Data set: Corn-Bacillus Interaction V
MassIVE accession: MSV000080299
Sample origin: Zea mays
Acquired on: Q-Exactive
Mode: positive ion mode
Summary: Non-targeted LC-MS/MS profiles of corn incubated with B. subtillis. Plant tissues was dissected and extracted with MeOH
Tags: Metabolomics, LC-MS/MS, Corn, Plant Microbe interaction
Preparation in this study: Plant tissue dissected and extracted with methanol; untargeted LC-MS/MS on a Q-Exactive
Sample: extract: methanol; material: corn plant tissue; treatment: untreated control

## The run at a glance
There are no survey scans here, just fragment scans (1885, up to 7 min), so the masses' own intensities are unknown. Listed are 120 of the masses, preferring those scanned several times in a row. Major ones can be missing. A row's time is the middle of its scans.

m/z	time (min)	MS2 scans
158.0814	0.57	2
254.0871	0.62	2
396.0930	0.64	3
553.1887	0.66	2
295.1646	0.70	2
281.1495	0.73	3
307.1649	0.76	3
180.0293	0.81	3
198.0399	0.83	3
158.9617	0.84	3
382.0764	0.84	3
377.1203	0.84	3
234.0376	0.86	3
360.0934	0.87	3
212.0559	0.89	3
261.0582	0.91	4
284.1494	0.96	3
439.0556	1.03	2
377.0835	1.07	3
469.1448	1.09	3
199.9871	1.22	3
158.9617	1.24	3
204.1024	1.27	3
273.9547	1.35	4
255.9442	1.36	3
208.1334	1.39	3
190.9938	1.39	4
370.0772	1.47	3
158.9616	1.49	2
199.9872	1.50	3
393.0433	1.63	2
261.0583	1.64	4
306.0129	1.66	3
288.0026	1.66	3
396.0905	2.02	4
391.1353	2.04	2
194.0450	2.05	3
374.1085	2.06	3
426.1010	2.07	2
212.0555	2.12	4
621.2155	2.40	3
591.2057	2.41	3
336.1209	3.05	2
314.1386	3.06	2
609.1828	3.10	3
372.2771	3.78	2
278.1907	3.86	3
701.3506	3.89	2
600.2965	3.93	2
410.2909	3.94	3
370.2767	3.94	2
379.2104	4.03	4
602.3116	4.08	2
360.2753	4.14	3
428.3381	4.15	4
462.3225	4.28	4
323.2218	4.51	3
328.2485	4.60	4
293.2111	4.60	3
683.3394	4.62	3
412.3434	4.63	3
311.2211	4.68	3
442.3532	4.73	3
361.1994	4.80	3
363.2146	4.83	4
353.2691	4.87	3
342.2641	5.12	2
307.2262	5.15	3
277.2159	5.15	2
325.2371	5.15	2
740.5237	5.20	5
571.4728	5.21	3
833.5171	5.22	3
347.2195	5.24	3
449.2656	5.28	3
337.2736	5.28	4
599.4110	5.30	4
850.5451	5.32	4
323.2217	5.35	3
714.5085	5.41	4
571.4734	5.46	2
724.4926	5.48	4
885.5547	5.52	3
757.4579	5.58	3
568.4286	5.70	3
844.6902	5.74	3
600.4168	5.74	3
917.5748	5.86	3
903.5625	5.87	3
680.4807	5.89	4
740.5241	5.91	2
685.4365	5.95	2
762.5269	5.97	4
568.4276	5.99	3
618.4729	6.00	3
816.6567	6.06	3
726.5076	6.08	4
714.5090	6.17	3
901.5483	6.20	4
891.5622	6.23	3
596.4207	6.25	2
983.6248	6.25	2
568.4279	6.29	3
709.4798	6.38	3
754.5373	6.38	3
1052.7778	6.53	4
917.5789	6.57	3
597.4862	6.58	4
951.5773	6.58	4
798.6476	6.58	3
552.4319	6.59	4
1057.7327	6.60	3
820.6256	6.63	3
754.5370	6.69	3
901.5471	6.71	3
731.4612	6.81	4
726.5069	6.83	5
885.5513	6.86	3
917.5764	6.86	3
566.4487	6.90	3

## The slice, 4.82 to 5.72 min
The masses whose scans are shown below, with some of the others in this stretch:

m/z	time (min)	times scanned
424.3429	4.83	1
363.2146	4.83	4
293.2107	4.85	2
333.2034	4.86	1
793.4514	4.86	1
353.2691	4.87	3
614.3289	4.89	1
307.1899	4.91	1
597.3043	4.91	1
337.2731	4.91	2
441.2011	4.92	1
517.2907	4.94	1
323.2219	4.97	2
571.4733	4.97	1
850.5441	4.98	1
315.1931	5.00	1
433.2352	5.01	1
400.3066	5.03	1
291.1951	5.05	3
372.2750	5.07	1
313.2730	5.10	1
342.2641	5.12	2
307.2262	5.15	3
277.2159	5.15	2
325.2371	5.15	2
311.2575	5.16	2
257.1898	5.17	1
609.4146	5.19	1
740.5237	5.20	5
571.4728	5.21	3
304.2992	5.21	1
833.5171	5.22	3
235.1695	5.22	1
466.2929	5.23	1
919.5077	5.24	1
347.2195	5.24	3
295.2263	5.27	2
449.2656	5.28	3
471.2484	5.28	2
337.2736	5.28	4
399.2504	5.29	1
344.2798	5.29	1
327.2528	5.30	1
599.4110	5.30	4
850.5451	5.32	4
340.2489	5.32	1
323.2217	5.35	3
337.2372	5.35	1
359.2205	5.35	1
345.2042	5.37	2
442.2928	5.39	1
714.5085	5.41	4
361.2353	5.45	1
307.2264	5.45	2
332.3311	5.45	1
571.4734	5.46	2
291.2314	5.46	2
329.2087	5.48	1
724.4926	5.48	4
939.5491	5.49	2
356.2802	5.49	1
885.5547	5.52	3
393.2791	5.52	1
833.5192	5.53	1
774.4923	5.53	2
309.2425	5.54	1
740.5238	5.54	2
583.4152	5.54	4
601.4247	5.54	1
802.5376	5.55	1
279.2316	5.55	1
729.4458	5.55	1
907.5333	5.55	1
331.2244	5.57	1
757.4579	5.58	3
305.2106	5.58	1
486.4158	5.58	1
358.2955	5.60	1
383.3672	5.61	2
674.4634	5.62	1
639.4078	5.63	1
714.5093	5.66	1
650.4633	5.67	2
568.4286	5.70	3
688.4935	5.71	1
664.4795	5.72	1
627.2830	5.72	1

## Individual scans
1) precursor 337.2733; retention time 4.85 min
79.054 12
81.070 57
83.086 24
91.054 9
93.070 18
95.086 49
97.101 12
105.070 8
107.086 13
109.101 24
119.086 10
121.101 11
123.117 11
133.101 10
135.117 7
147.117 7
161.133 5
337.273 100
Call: A weak lead: MG 18:2, C21H38O4, [M+H-H2O]+.
Assigned peaks: m/z 337.273 C21H37O3+ precursor | m/z 161.133 C12H17+ | m/z 147.117 C11H15+ | m/z 135.117 C10H15+ | m/z 133.101 C10H13+ | m/z 123.117 C9H15+ | m/z 121.101 C9H13+ | m/z 119.086 C9H11+ | m/z 109.101 C8H13+ | m/z 107.086 C8H11+ | m/z 105.070 C8H9+ | m/z 97.101 C7H13+ | m/z 95.086 C7H11+ | m/z 93.070 C7H9+ | m/z 91.054 C7H7+ | m/z 83.086 C6H11+ | m/z 81.070 C6H9+ | m/z 79.054 C6H7+

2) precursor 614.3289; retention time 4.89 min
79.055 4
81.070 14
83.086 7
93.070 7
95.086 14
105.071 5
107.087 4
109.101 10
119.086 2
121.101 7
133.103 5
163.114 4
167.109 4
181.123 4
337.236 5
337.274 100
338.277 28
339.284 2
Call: A weak lead: LPI 18:2, C27H49O12P, [M+NH4]+.
Assigned peaks: m/z 337.274 C21H37O3+ | m/z 337.236 C20H33O4+ | m/z 121.101 C9H13+ | m/z 109.101 C8H13+ | m/z 95.086 C7H11+ | m/z 93.070 C7H9+ | m/z 83.086 C6H11+ | m/z 81.070 C6H9+ | m/z 79.055 C6H7+

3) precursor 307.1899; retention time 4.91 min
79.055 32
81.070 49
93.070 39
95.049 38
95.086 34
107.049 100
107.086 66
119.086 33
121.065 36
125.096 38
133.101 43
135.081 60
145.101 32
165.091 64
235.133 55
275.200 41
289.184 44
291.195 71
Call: Composition C18H27O4+; not identified further.
Assigned peaks: m/z 235.133 C14H19O3+ loss of C4H8O | m/z 165.091 C10H13O2+ | m/z 145.101 C11H13+ | m/z 135.081 C9H11O+ | m/z 133.101 C10H13+ | m/z 125.096 C8H13O+ | m/z 121.065 C8H9O+ | m/z 119.086 C9H11+ | m/z 107.086 C8H11+ | m/z 107.049 C7H7O+ | m/z 95.086 C7H11+ | m/z 95.049 C6H7O+ | m/z 93.070 C7H9+ | m/z 81.070 C6H9+ | m/z 79.055 C6H7+

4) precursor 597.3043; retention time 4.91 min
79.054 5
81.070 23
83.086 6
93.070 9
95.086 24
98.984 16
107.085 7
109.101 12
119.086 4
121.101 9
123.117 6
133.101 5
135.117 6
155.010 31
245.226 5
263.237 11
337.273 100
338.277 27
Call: Elutes with scan 2, and the two masses fit one molecule, C27H49O12P, as [M+NH4]+ there and [M+H]+ here. A weak lead: LPI 18:2, C27H49O12P, [M+H]+.
Assigned peaks: m/z 337.273 C21H37O3+ | m/z 263.237 C18H31O+ | m/z 245.226 C18H29+ | m/z 155.010 C3H8O5P+ | m/z 135.117 C10H15+ | m/z 133.101 C10H13+ | m/z 123.117 C9H15+ | m/z 121.101 C9H13+ | m/z 119.086 C9H11+ | m/z 109.101 C8H13+ | m/z 107.085 C8H11+ | m/z 98.984 H4O4P+ | m/z 95.086 C7H11+ | m/z 93.070 C7H9+ | m/z 83.086 C6H11+ | m/z 81.070 C6H9+ | m/z 79.054 C6H7+

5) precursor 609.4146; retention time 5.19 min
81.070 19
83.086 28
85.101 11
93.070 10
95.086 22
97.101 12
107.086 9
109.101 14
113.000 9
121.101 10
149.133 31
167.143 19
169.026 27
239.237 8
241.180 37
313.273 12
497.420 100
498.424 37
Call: C31H62O9P+; most likely C31H61O9P as [M+H]+. No structure assigned.
Possible structures for C31H61O9P [M+H]+ (probability): CCCCCCCCCCCCCCCC(=O)OCC(COP(=O)(O)OC)OC(=O)CCCCCCCCCCO (in silico) 16% | CCCCCCCCCCCCCCCC(=O)OC(COC(=O)CCCCCCCCCCO)COP(=O)(O)OC (in silico) 3% | none of these 81%
Assigned peaks: m/z 497.420 C30H57O5+ | m/z 313.273 C19H37O3+ | m/z 241.180 C14H25O3+ | m/z 239.237 C16H31O+ | m/z 169.026 C4H10O5P+ | m/z 167.143 C11H19O+ | m/z 149.133 C11H17+ | m/z 121.101 C9H13+ | m/z 113.000 CH6O4P+ | m/z 109.101 C8H13+ | m/z 107.086 C8H11+ | m/z 97.101 C7H13+ | m/z 95.086 C7H11+ | m/z 93.070 C7H9+ | m/z 85.101 C6H13+ | m/z 83.086 C6H11+ | m/z 81.070 C6H9+

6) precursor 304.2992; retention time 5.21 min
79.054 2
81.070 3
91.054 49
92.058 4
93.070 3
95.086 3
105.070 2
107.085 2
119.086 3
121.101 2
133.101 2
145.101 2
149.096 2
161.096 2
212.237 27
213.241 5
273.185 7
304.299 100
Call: Benzododecinium, CCCCCCCCCCCC[N+](C)(C)Cc1ccccc1 or a close isomer (C21H38N, [M]+).
Assigned peaks: m/z 304.299 C21H38N+ precursor | m/z 212.237 C14H30N+ loss of C7H8 | m/z 145.101 C11H13+ | m/z 133.101 C10H13+ | m/z 121.101 C9H13+ | m/z 119.086 C9H11+ | m/z 107.085 C8H11+ | m/z 95.086 C7H11+ | m/z 93.070 C7H9+ | m/z 91.054 C7H7+ | m/z 81.070 C6H9+ | m/z 79.054 C6H7+

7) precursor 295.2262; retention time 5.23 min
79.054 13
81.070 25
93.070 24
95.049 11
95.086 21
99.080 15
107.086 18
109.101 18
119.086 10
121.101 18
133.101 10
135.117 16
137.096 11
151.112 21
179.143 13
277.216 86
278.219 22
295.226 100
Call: Composition C18H31O3+; not identified further.
Assigned peaks: m/z 295.226 C18H31O3+ precursor | m/z 277.216 C18H29O2+ loss of H2O | m/z 179.143 C12H19O+ | m/z 151.112 C10H15O+ | m/z 137.096 C9H13O+ | m/z 135.117 C10H15+ | m/z 133.101 C10H13+ | m/z 121.101 C9H13+ | m/z 119.086 C9H11+ | m/z 109.101 C8H13+ | m/z 107.086 C8H11+ | m/z 99.080 C6H11O+ | m/z 95.086 C7H11+ | m/z 95.049 C6H7O+ | m/z 93.070 C7H9+ | m/z 81.070 C6H9+ | m/z 79.054 C6H7+

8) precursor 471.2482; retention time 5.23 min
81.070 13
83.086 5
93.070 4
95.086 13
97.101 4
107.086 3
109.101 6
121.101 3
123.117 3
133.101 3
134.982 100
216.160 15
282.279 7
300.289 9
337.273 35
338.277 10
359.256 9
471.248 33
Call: C22H41NaO7P+; most likely C22H41O7P as [M+Na]+. No structure assigned. Likely class: Glycerophospholipids.
Possible structures for C22H41O7P [M+Na]+ (probability): CCCCCC=CCC=CCCCCCCCC(=O)OCC(O)COP(=O)(O)OC 43% | CCCCCC=CCC=CCCCCCCCC(=O)OC(CO)COP(=O)(O)OC (in silico) 6% | none of these 51%
Assigned peaks: m/z 471.248 C22H41NaO7P+ precursor | m/z 359.256 C21H36NaO3+ | m/z 134.982 CH5NaO4P+ | m/z 109.101 C8H13+ | m/z 95.086 C7H11+ | m/z 83.086 C6H11+ | m/z 81.070 C6H9+

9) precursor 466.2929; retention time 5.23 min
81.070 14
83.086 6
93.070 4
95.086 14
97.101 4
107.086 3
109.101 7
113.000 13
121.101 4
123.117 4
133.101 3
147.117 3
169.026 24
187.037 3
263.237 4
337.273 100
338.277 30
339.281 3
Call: Comes out with scan 8, and the two masses fit one molecule, C22H41O7P, as [M+Na]+ there and [M+NH4]+ here. [M+NH4]+ of C22H41O7P; a weak lead is CCCCCC=CCC=CCCCCCCCC(=O)OCC(O)COP(=O)(O)OC or something close to it.
Assigned peaks: m/z 337.273 C21H37O3+ | m/z 169.026 C4H10O5P+ | m/z 123.117 C9H15+ | m/z 113.000 CH6O4P+ | m/z 109.101 C8H13+ | m/z 97.101 C7H13+ | m/z 95.086 C7H11+ | m/z 93.070 C7H9+ | m/z 83.086 C6H11+ | m/z 81.070 C6H9+

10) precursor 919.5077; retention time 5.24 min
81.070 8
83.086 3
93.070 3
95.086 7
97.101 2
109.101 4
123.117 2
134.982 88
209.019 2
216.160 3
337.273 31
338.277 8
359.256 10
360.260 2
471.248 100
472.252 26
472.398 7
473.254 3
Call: Comes out with scan 9, and together they fit one molecule, C22H41O7P, as [M+NH4]+ there and [2M+Na]+ here. That would make the ion C44H82NaO14P2+.
Assigned peaks: m/z 359.256 C21H36NaO3+ | m/z 134.982 CH5NaO4P+ | m/z 95.086 C7H11+ | m/z 81.070 C6H9+

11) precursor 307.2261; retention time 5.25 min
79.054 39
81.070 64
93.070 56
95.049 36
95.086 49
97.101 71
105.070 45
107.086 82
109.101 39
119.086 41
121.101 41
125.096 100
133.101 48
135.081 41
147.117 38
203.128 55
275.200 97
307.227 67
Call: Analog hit: FA 18:3;O2 | [M+H-H2O]+ | delta +14.0157 | +CH2. That gives C19H31O3+. Suggests one more CH2 (methylated form or homolog). The link is tentative.
Assigned peaks: m/z 307.227 C19H31O3+ precursor | m/z 275.200 C18H27O2+ loss of CH4O | m/z 147.117 C11H15+ | m/z 135.081 C9H11O+ | m/z 133.101 C10H13+ | m/z 125.096 C8H13O+ | m/z 121.101 C9H13+ | m/z 119.086 C9H11+ | m/z 109.101 C8H13+ | m/z 107.086 C8H11+ | m/z 105.070 C8H9+ | m/z 97.101 C7H13+ | m/z 95.086 C7H11+ | m/z 95.049 C6H7O+ | m/z 93.070 C7H9+ | m/z 81.070 C6H9+ | m/z 79.054 C6H7+

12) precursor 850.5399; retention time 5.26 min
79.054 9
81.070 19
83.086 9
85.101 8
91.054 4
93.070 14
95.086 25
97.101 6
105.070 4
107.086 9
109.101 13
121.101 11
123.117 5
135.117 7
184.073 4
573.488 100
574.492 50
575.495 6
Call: Fragments are those of a phosphatidylinositol. Mass fits PI 34:3, C43H77O13P, as [M+NH4]+.
Assigned peaks: m/z 573.488 C37H65O4+ | m/z 135.117 C10H15+ | m/z 123.117 C9H15+ | m/z 121.101 C9H13+ | m/z 109.101 C8H13+ | m/z 107.086 C8H11+ | m/z 105.070 C8H9+ | m/z 97.101 C7H13+ | m/z 95.086 C7H11+ | m/z 93.070 C7H9+ | m/z 91.054 C7H7+ | m/z 85.101 C6H13+ | m/z 83.086 C6H11+ | m/z 81.070 C6H9+ | m/z 79.054 C6H7+

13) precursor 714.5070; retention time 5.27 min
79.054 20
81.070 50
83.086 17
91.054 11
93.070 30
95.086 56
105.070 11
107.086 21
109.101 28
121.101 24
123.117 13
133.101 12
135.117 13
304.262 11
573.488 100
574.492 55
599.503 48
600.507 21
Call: Level 3: PE 34:3 | C39H72NO8P | [M+H]+.
Assigned peaks: m/z 573.488 C37H65O4+ | m/z 304.262 C20H34NO+ | m/z 135.117 C10H15+ | m/z 133.101 C10H13+ | m/z 123.117 C9H15+ | m/z 121.101 C9H13+ | m/z 109.101 C8H13+ | m/z 107.086 C8H11+ | m/z 105.070 C8H9+ | m/z 95.086 C7H11+ | m/z 93.070 C7H9+ | m/z 91.054 C7H7+ | m/z 83.086 C6H11+ | m/z 81.070 C6H9+ | m/z 79.054 C6H7+

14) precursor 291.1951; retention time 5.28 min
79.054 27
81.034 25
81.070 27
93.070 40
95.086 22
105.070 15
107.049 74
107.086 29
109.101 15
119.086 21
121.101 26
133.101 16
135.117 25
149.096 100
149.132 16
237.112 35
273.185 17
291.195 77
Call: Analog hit: FA 18:3;O | [M+H-H2O]+ | delta +13.9793 | +O -H2. Ion formula C18H27O3+. The scaffold is a hypothesis.
Assigned peaks: m/z 291.195 C18H27O3+ precursor | m/z 273.185 C18H25O2+ loss of H2O | m/z 149.132 C11H17+ | m/z 149.096 C10H13O+ | m/z 135.117 C10H15+ | m/z 133.101 C10H13+ | m/z 121.101 C9H13+ | m/z 119.086 C9H11+ | m/z 109.101 C8H13+ | m/z 107.086 C8H11+ | m/z 107.049 C7H7O+ | m/z 105.070 C8H9+ | m/z 95.086 C7H11+ | m/z 93.070 C7H9+ | m/z 81.070 C6H9+ | m/z 81.034 C5H5O+ | m/z 79.054 C6H7+

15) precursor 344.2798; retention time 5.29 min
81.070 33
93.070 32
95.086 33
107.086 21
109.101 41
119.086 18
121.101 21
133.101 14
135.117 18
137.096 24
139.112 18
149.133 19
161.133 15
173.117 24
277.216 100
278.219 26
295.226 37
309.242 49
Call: C19H38NO4+; most likely C19H34O4 as [M+NH4]+. No structure assigned. Likely class: Fatty Acyls.
Assigned peaks: m/z 309.242 C19H33O3+ loss of H2O + NH3 | m/z 295.226 C18H31O3+ | m/z 277.216 C18H29O2+ | m/z 173.117 C9H17O3+ | m/z 161.133 C12H17+ | m/z 149.133 C11H17+ | m/z 139.112 C9H15O+ | m/z 137.096 C9H13O+ | m/z 135.117 C10H15+ | m/z 133.101 C10H13+ | m/z 121.101 C9H13+ | m/z 119.086 C9H11+ | m/z 109.101 C8H13+ | m/z 107.086 C8H11+ | m/z 95.086 C7H11+ | m/z 93.070 C7H9+ | m/z 81.070 C6H9+

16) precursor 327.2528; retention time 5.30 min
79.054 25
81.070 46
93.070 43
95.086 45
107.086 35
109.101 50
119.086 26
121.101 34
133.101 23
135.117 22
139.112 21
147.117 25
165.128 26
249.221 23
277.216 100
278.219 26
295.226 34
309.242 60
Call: Comes out with scan 15, and together they fit one molecule, C19H34O4, as [M+NH4]+ there and [M+H]+ here. So this ion is probably C19H35O4+.
Assigned peaks: m/z 309.242 C19H33O3+ loss of H2O | m/z 295.226 C18H31O3+ loss of CH4O | m/z 277.216 C18H29O2+ | m/z 249.221 C17H29O+ loss of C2H6O3 | m/z 165.128 C11H17O+ | m/z 147.117 C11H15+ | m/z 135.117 C10H15+ | m/z 133.101 C10H13+ | m/z 121.101 C9H13+ | m/z 119.086 C9H11+ | m/z 109.101 C8H13+ | m/z 107.086 C8H11+ | m/z 95.086 C7H11+ | m/z 93.070 C7H9+ | m/z 81.070 C6H9+ | m/z 79.054 C6H7+

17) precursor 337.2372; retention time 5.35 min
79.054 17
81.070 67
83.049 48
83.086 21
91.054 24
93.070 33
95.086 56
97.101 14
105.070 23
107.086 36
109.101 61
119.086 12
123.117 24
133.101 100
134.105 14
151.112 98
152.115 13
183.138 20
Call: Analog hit: FA 18:3;O | [M+H]+ | delta +42.0106 | +C2H2O. Formula C20H32O4, [M+H]+. Treat the relationship as a lead only.
Assigned peaks: m/z 151.112 C10H15O+ | m/z 133.101 C10H13+ | m/z 123.117 C9H15+ | m/z 119.086 C9H11+ | m/z 109.101 C8H13+ | m/z 107.086 C8H11+ | m/z 105.070 C8H9+ | m/z 97.101 C7H13+ | m/z 95.086 C7H11+ | m/z 93.070 C7H9+ | m/z 91.054 C7H7+ | m/z 83.086 C6H11+ | m/z 83.049 C5H7O+ | m/z 81.070 C6H9+ | m/z 79.054 C6H7+

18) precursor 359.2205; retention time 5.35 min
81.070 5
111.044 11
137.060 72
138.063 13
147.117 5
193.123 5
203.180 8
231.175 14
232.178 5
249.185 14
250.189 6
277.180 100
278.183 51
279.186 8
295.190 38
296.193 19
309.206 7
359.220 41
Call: Comes out with scan 17, and the two masses fit one molecule, C20H32O4, as [M+H]+ there and [M+Na]+ here. The ion is then C20H32NaO4+.
Assigned peaks: m/z 359.220 C20H32NaO4+ precursor | m/z 277.180 C17H25O3+ loss of C3H7NaO | m/z 249.185 C16H25O2+ | m/z 231.175 C16H23O+ | m/z 203.180 C15H23+ | m/z 193.123 C12H17O2+ | m/z 147.117 C11H15+ | m/z 137.060 C8H9O2+ | m/z 111.044 C6H7O2+ | m/z 81.070 C6H9+

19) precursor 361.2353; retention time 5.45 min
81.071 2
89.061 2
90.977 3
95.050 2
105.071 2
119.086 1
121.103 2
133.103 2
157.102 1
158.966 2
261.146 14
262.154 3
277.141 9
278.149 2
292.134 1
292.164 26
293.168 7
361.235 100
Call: C20H34NaO4+; most likely C20H34O4 as [M+Na]+. No structure assigned.
Assigned peaks: m/z 361.235 C20H34NaO4+ precursor | m/z 277.141 C14H22NaO4+ loss of C6H12 | m/z 261.146 C14H22NaO3+ | m/z 157.102 C12H13+ | m/z 95.050 C6H7O+ | m/z 81.071 C6H9+

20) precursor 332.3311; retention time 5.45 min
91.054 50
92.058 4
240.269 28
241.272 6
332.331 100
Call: Benzyl-dimethyl-tetradecylammonium, CCCCCCCCCCCCCC[N+](C)(C)Cc1ccccc1 or a close isomer (C23H42N, [M]+).
Assigned peaks: m/z 332.331 C23H42N+ precursor | m/z 240.269 C16H34N+ loss of C7H8 | m/z 91.054 C7H7+

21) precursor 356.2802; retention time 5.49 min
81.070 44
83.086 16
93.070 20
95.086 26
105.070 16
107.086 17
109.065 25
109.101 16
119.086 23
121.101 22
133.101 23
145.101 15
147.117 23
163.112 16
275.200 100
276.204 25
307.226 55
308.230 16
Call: Elutes with scan 19, and the two masses fit one molecule, C20H34O4, as [M+Na]+ there and [M+NH4]+ here. The ion is then C20H38NO4+.
Assigned peaks: m/z 307.226 C19H31O3+ | m/z 275.200 C18H27O2+ | m/z 163.112 C11H15O+ | m/z 147.117 C11H15+ | m/z 145.101 C11H13+ | m/z 133.101 C10H13+ | m/z 121.101 C9H13+ | m/z 119.086 C9H11+ | m/z 109.101 C8H13+ | m/z 109.065 C7H9O+ | m/z 107.086 C8H11+ | m/z 105.070 C8H9+ | m/z 95.086 C7H11+ | m/z 93.070 C7H9+ | m/z 83.086 C6H11+ | m/z 81.070 C6H9+

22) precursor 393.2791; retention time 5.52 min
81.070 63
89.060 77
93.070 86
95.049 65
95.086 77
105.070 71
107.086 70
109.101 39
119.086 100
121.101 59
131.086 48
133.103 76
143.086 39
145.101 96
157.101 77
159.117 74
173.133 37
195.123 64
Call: Tentative composition C27H37O2+.
Possible structures for C27H36O2 [M+H]+ (probability): 3-hydroxy-10'-apo-alpha-carotenal, CC(C=CC=O)=CC=CC=C(C)C=CC=C(C)C=CC1C(C)=CC(O)CC1(C)C 37% | none of these 63%
Assigned peaks: m/z 173.133 C13H17+ | m/z 159.117 C12H15+ | m/z 157.101 C12H13+ | m/z 145.101 C11H13+ | m/z 143.086 C11H11+ | m/z 131.086 C10H11+ | m/z 121.101 C9H13+ | m/z 119.086 C9H11+ | m/z 109.101 C8H13+ | m/z 107.086 C8H11+ | m/z 105.070 C8H9+ | m/z 95.086 C7H11+ | m/z 95.049 C6H7O+ | m/z 93.070 C7H9+ | m/z 81.070 C6H9+

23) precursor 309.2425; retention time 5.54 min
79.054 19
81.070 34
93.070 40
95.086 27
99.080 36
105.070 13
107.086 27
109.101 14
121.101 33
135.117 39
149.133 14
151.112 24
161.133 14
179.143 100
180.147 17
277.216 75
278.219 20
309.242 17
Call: Composition C19H33O3+; not identified further.
Assigned peaks: m/z 309.242 C19H33O3+ precursor | m/z 277.216 C18H29O2+ loss of CH4O | m/z 179.143 C12H19O+ | m/z 161.133 C12H17+ | m/z 151.112 C10H15O+ | m/z 149.133 C11H17+ | m/z 135.117 C10H15+ | m/z 121.101 C9H13+ | m/z 109.101 C8H13+ | m/z 107.086 C8H11+ | m/z 105.070 C8H9+ | m/z 99.080 C6H11O+ | m/z 95.086 C7H11+ | m/z 93.070 C7H9+ | m/z 81.070 C6H9+ | m/z 79.054 C6H7+

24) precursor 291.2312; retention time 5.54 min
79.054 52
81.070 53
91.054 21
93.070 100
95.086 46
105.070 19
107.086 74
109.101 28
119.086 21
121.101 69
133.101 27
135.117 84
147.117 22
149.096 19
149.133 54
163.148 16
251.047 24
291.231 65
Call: Composition C19H31O2+; not identified further.
Assigned peaks: m/z 291.231 C19H31O2+ precursor | m/z 163.148 C12H19+ | m/z 149.133 C11H17+ | m/z 149.096 C10H13O+ | m/z 147.117 C11H15+ | m/z 135.117 C10H15+ | m/z 133.101 C10H13+ | m/z 121.101 C9H13+ | m/z 119.086 C9H11+ | m/z 109.101 C8H13+ | m/z 107.086 C8H11+ | m/z 105.070 C8H9+ | m/z 95.086 C7H11+ | m/z 93.070 C7H9+ | m/z 91.054 C7H7+ | m/z 81.070 C6H9+ | m/z 79.054 C6H7+

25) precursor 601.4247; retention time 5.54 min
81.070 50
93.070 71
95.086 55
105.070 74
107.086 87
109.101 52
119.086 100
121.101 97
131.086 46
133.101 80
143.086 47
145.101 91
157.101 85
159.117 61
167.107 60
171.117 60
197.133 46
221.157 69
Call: Composition C40H57O4+; not identified further.
Assigned peaks: m/z 197.133 C15H17+ | m/z 171.117 C13H15+ | m/z 167.107 C10H15O2+ | m/z 159.117 C12H15+ | m/z 157.101 C12H13+ | m/z 145.101 C11H13+ | m/z 143.086 C11H11+ | m/z 133.101 C10H13+ | m/z 131.086 C10H11+ | m/z 121.101 C9H13+ | m/z 119.086 C9H11+ | m/z 109.101 C8H13+ | m/z 107.086 C8H11+ | m/z 105.070 C8H9+ | m/z 95.086 C7H11+ | m/z 93.070 C7H9+ | m/z 81.070 C6H9+

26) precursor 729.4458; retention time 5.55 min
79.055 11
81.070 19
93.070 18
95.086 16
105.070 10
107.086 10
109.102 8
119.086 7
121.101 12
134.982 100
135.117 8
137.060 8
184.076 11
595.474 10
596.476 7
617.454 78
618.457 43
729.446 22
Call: [M+Na]+ of C40H67O8P; probably CCC=CCC=CCC=CCCCCCCCC(=O)OCC(COP(=O)(O)OC)OC(=O)CCCCCCCC=CCC=CCC=CCC or a near isomer. This ion alone may not settle the call.
Assigned peaks: m/z 729.446 C40H67NaO8P+ precursor | m/z 595.474 C39H63O4+ | m/z 137.060 C8H9O2+ | m/z 135.117 C10H15+ | m/z 134.982 CH5NaO4P+ | m/z 121.101 C9H13+ | m/z 119.086 C9H11+ | m/z 107.086 C8H11+ | m/z 105.070 C8H9+ | m/z 95.086 C7H11+ | m/z 93.070 C7H9+ | m/z 81.070 C6H9+ | m/z 79.055 C6H7+

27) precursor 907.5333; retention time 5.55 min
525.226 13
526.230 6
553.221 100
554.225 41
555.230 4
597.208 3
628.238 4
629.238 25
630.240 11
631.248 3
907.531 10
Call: Tentative composition C55H72N4NaO6+.
Possible structures for C55H72N4O6 [M+Na]+ (probability): Pheophytin-b, C=Cc1c(C)c2cc3nc(c4c5[nH]c(cc6nc(cc1[nH]2)C(C=O)=C6CC)c(C)c5C(=O)C4C(=O)OC)C(CCC(=O)OCC=C(C)CCCC(C)CCCC(C)CCCC(C)C)C3C 13% | none of these 87%

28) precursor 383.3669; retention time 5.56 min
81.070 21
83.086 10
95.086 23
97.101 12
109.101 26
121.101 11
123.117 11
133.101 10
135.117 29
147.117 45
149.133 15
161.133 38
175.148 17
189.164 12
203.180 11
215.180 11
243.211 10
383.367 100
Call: Composition C28H47+; not identified further. Likely class: Steroids and steroid derivatives.
Possible structures (probability): Campesterol, CC(C)C(C)CCC(C)C1CCC2C3CC=C4CC(O)CCC4(C)C3CCC12C as [M+H-H2O]+ 26% | 6alpha-hydroxycampestanol, CC(C)C(C)CCC(C)C1CCC2C3CC(O)C4CC(O)CCC4(C)C3CCC12C as [M+H-2H2O]+ 4% | none of these 70%
Assigned peaks: m/z 383.367 C28H47+ precursor | m/z 243.211 C18H27+ | m/z 215.180 C16H23+ | m/z 203.180 C15H23+ | m/z 189.164 C14H21+ | m/z 175.148 C13H19+ | m/z 161.133 C12H17+ | m/z 149.133 C11H17+ | m/z 147.117 C11H15+ | m/z 135.117 C10H15+ | m/z 133.101 C10H13+ | m/z 123.117 C9H15+ | m/z 121.101 C9H13+ | m/z 109.101 C8H13+ | m/z 97.101 C7H13+ | m/z 95.086 C7H11+ | m/z 83.086 C6H11+ | m/z 81.070 C6H9+

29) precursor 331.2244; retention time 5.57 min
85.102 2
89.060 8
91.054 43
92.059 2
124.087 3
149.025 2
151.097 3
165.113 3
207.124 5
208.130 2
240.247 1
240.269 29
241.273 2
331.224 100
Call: A weak lead: FA 18:3;O methyl ester, C19H32O3, [M+Na]+. This ion alone may not settle the call.
Assigned peaks: m/z 331.224 C19H32NaO3+ precursor | m/z 91.054 C7H7+ | m/z 85.102 C6H13+

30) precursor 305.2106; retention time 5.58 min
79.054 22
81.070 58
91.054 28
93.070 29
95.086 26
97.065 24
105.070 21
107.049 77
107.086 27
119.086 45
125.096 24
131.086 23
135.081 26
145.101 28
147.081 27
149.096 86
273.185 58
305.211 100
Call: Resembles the [M+H-H2O]+ spectrum of FA 18:3;O2 (m/z 293.2111); the precursor differs by +C. Ion formula C19H29O3+. The formula is firmer than the structure.
Assigned peaks: m/z 305.211 C19H29O3+ precursor | m/z 149.096 C10H13O+ | m/z 147.081 C10H11O+ | m/z 145.101 C11H13+ | m/z 135.081 C9H11O+ | m/z 131.086 C10H11+ | m/z 125.096 C8H13O+ | m/z 119.086 C9H11+ | m/z 107.086 C8H11+ | m/z 107.049 C7H7O+ | m/z 105.070 C8H9+ | m/z 97.065 C6H9O+ | m/z 95.086 C7H11+ | m/z 93.070 C7H9+ | m/z 91.054 C7H7+ | m/z 81.070 C6H9+ | m/z 79.054 C6H7+

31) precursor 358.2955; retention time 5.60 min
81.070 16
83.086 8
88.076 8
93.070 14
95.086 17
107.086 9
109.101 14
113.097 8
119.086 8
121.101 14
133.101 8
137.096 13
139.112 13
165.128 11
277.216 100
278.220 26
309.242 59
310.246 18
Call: C20H40NO4+; most likely C20H36O4 as [M+NH4]+. No structure assigned.
Possible structures for C20H36O4 [M+NH4]+ (probability): dimethyl (E)-octadec-9-enedioate, COC(=O)CCCCCCCC=CCCCCCCCC(=O)OC 10% | none of these 90%
Assigned peaks: m/z 309.242 C19H33O3+ | m/z 277.216 C18H29O2+ | m/z 165.128 C11H17O+ | m/z 139.112 C9H15O+ | m/z 137.096 C9H13O+ | m/z 133.101 C10H13+ | m/z 121.101 C9H13+ | m/z 119.086 C9H11+ | m/z 109.101 C8H13+ | m/z 107.086 C8H11+ | m/z 95.086 C7H11+ | m/z 93.070 C7H9+ | m/z 83.086 C6H11+ | m/z 81.070 C6H9+

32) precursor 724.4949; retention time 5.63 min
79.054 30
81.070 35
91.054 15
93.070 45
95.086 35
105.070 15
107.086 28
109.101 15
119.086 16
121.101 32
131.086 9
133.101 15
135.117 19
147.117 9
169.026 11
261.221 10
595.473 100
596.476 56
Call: Appears at about the same time as scan 26, and together they fit one molecule, C40H67O8P, as [M+Na]+ there and [M+NH4]+ here. [M+NH4]+ of C40H67O8P; probably CCC=CCC=CCC=CCCCCCCCC(=O)OCC(COP(=O)(O)OC)OC(=O)CCCCCCCC=CCC=CCC=CCC or a near isomer.
Assigned peaks: m/z 261.221 C18H29O+ | m/z 169.026 C4H10O5P+ | m/z 147.117 C11H15+ | m/z 135.117 C10H15+ | m/z 133.101 C10H13+ | m/z 131.086 C10H11+ | m/z 121.101 C9H13+ | m/z 119.086 C9H11+ | m/z 109.101 C8H13+ | m/z 107.086 C8H11+ | m/z 105.070 C8H9+ | m/z 95.086 C7H11+ | m/z 93.070 C7H9+ | m/z 91.054 C7H7+ | m/z 81.070 C6H9+ | m/z 79.054 C6H7+

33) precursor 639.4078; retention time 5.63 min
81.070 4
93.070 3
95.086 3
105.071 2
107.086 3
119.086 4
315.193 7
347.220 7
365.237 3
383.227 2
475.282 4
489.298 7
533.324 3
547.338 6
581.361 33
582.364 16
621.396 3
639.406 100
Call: Best formula C33H48F2N10O as [M+H]+; not identified further.
Assigned peaks: m/z 639.406 C33H49F2N10O+ precursor | m/z 621.396 C33H47F2N10+ loss of H2O | m/z 581.361 C30H43F2N10+ loss of C3H6O | m/z 489.298 C23H35F2N10+ | m/z 383.227 C22H28FN4O+ | m/z 365.237 C24H30FN2+ | m/z 347.220 C22H29F2O+ | m/z 119.086 C9H11+ | m/z 95.086 C7H11+ | m/z 81.070 C6H9+

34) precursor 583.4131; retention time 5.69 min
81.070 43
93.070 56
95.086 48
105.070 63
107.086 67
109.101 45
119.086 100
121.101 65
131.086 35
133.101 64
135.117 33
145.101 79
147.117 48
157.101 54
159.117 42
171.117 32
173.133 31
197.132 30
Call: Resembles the [M+H]+ spectrum of Astaxanthin (CC(C=CC=C(C)C=CC1C(C)C(=O)C(=O)CC1(C)C)=CC=CC=C(C)C=CC=C(C)C=CC1C(C)C(=O)C(=O)CC1(C)C, m/z 597.3938); the precursor differs by +H2 -O. So [M+H]+ of C40H54O3. The scaffold is a hypothesis.
Assigned peaks: m/z 197.132 C15H17+ | m/z 173.133 C13H17+ | m/z 171.117 C13H15+ | m/z 159.117 C12H15+ | m/z 157.101 C12H13+ | m/z 147.117 C11H15+ | m/z 145.101 C11H13+ | m/z 135.117 C10H15+ | m/z 133.101 C10H13+ | m/z 131.086 C10H11+ | m/z 121.101 C9H13+ | m/z 119.086 C9H11+ | m/z 109.101 C8H13+ | m/z 107.086 C8H11+ | m/z 105.070 C8H9+ | m/z 95.086 C7H11+ | m/z 93.070 C7H9+ | m/z 81.070 C6H9+

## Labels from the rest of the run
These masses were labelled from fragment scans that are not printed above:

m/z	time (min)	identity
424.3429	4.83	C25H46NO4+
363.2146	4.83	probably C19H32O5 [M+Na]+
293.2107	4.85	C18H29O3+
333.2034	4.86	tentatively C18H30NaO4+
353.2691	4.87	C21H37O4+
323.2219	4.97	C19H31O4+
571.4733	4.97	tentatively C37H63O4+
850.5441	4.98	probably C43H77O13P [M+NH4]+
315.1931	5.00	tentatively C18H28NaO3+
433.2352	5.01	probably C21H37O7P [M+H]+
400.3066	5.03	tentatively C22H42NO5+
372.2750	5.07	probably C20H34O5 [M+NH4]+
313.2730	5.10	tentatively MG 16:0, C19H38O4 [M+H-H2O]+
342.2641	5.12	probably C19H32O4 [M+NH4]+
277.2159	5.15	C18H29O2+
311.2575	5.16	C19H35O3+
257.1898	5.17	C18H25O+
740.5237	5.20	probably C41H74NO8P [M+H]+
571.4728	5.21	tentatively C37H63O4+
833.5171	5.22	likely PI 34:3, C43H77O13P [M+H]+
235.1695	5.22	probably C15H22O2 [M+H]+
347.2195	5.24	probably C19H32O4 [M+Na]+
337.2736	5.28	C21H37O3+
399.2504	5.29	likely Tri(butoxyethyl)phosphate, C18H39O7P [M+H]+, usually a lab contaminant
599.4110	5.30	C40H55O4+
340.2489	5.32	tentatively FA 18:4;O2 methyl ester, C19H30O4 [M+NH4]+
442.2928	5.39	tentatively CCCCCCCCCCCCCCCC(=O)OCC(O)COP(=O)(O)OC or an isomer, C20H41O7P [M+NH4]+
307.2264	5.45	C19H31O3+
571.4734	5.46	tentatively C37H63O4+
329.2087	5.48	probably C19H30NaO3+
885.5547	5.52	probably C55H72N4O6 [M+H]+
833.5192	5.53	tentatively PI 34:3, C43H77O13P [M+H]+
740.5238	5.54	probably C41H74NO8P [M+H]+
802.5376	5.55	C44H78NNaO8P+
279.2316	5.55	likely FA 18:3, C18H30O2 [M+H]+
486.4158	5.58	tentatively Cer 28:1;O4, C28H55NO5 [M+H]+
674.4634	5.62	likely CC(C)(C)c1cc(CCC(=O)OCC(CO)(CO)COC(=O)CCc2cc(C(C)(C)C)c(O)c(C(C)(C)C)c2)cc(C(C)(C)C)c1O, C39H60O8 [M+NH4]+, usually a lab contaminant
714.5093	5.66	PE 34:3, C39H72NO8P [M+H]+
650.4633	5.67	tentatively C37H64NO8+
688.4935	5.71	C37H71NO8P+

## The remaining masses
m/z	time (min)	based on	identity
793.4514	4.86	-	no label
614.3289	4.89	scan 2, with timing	probably [M+NH4]+ of the molecule that gives 597.3043 (tentatively LPI 18:2)
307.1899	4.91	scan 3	C18H27O4+
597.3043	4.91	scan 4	tentatively LPI 18:2, C27H49O12P [M+H]+
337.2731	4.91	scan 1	tentatively MG 18:2, C21H38O4 [M+H-H2O]+
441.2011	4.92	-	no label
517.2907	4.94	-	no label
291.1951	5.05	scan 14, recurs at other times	C18H27O3+ (perhaps background, or a peak's tail)
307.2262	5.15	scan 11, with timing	probably [M+H-H2O]+ of the molecule that gives 342.2641 (C19H32O4)
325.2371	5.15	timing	probably [M+H]+ of the molecule that gives 342.2641 (C19H32O4)
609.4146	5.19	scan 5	probably C31H61O9P [M+H]+
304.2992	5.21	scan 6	Benzododecinium or an isomer, C21H38N [M]+, usually a lab contaminant
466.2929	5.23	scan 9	tentatively CCCCCC=CCC=CCCCCCCCC(=O)OCC(O)COP(=O)(O)OC or an isomer, C22H41O7P [M+NH4]+
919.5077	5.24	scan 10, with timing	probably [2M+Na]+ of the molecule that gives 466.2929 (tentatively CCCCCC=CCC=CCCCCCCCC(=O)OCC(O)COP(=O)(O)OC or an isomer)
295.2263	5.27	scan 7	C18H31O3+
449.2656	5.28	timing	probably [M+H]+ of the molecule that gives 466.2929 (tentatively CCCCCC=CCC=CCCCCCCCC(=O)OCC(O)COP(=O)(O)OC or an isomer)
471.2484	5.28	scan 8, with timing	probably [M+Na]+ of the molecule that gives 466.2929 (tentatively CCCCCC=CCC=CCCCCCCCC(=O)OCC(O)COP(=O)(O)OC or an isomer)
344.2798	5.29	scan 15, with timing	probably [M+NH4]+ of the molecule that gives 327.2528 (C19H34O4)
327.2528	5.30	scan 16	probably C19H34O4 [M+H]+
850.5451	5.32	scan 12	PI 34:3, C43H77O13P [M+NH4]+
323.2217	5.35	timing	probably [M+H]+ of the molecule that gives 340.2489 (tentatively FA 18:4;O2 methyl ester)
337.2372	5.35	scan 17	probably C20H32O4 [M+H]+
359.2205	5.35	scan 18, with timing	probably [M+Na]+ of the molecule that gives 337.2372 (C20H32O4)
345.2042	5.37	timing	probably [M+Na]+ of the molecule that gives 340.2489 (tentatively FA 18:4;O2 methyl ester)
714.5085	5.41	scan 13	PE 34:3, C39H72NO8P [M+H]+
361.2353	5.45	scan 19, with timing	probably [M+Na]+ of the molecule that gives 356.2802 (C20H34O4)
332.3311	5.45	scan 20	Benzyl-dimethyl-tetradecylammonium or an isomer, C23H42N [M]+, usually a lab contaminant
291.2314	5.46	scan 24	C19H31O2+
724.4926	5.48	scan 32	likely CCC=CCC=CCC=CCCCCCCCC(=O)OCC(COP(=O)(O)OC)OC(=O)CCCCCCCC=CCC=CCC=CCC or an isomer, C40H67O8P [M+NH4]+
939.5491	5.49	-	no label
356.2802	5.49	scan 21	probably C20H34O4 [M+NH4]+
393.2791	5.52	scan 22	tentatively C27H37O2+
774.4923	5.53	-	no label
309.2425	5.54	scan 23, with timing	probably [M+H]+ of the molecule that gives 331.2244 (tentatively FA 18:3;O methyl ester)
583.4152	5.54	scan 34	probably C40H54O3 [M+H]+
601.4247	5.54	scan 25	C40H57O4+
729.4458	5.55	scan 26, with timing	probably [M+Na]+ of the molecule that gives 724.4926 (C40H67O8P)
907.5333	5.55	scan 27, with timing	probably [M+Na]+ of the molecule that gives 885.5547 (C55H72N4O6)
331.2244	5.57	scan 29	tentatively FA 18:3;O methyl ester, C19H32O3 [M+Na]+
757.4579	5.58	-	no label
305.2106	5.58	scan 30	C19H29O3+
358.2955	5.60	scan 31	probably C20H36O4 [M+NH4]+
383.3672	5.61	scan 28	C28H47+
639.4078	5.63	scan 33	probably C33H48F2N10O [M+H]+
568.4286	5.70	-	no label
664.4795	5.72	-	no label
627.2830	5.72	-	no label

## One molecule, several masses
- At 4.91 min, 2 masses probably come from one molecule, tentatively LPI 18:2 (C27H49O12P): 597.3043 [M+H]+ and 614.3289 [M+NH4]+.
- At 5.12 min, 3 masses probably come from one molecule, C19H32O4: 342.2641 [M+NH4]+, 325.2371 [M+H]+ and 307.2262 [M+H-H2O]+.
- At 5.23 min, 4 masses probably come from one molecule, tentatively CCCCCC=CCC=CCCCCCCCC(=O)OCC(O)COP(=O)(O)OC or an isomer (C22H41O7P): 466.2929 [M+NH4]+, 449.2656 [M+H]+, 471.2484 [M+Na]+ and 919.5077 [2M+Na]+.
- At 5.30 min, 2 masses probably come from one molecule, C19H34O4: 327.2528 [M+H]+ and 344.2798 [M+NH4]+.
- At 5.32 min, 3 masses probably come from one molecule, tentatively FA 18:4;O2 methyl ester (C19H30O4): 340.2489 [M+NH4]+, 323.2217 [M+H]+ and 345.2042 [M+Na]+.
- At 5.35 min, 2 masses probably come from one molecule, C20H32O4: 337.2372 [M+H]+ and 359.2205 [M+Na]+.
- At 5.48 min, 2 masses probably come from one molecule, likely CCC=CCC=CCC=CCCCCCCCC(=O)OCC(COP(=O)(O)OC)OC(=O)CCCCCCCC=CCC=CCC=CCC or an isomer (C40H67O8P): 724.4926 [M+NH4]+ and 729.4458 [M+Na]+.
- At 5.49 min, 2 masses probably come from one molecule, C20H34O4: 356.2802 [M+NH4]+ and 361.2353 [M+Na]+.
- At 5.52 min, 2 masses probably come from one molecule, C55H72N4O6: 885.5547 [M+H]+ and 907.5333 [M+Na]+.
- At 5.57 min, 2 masses probably come from one molecule, tentatively FA 18:3;O methyl ester (C19H32O3): 331.2244 [M+Na]+ and 309.2425 [M+H]+.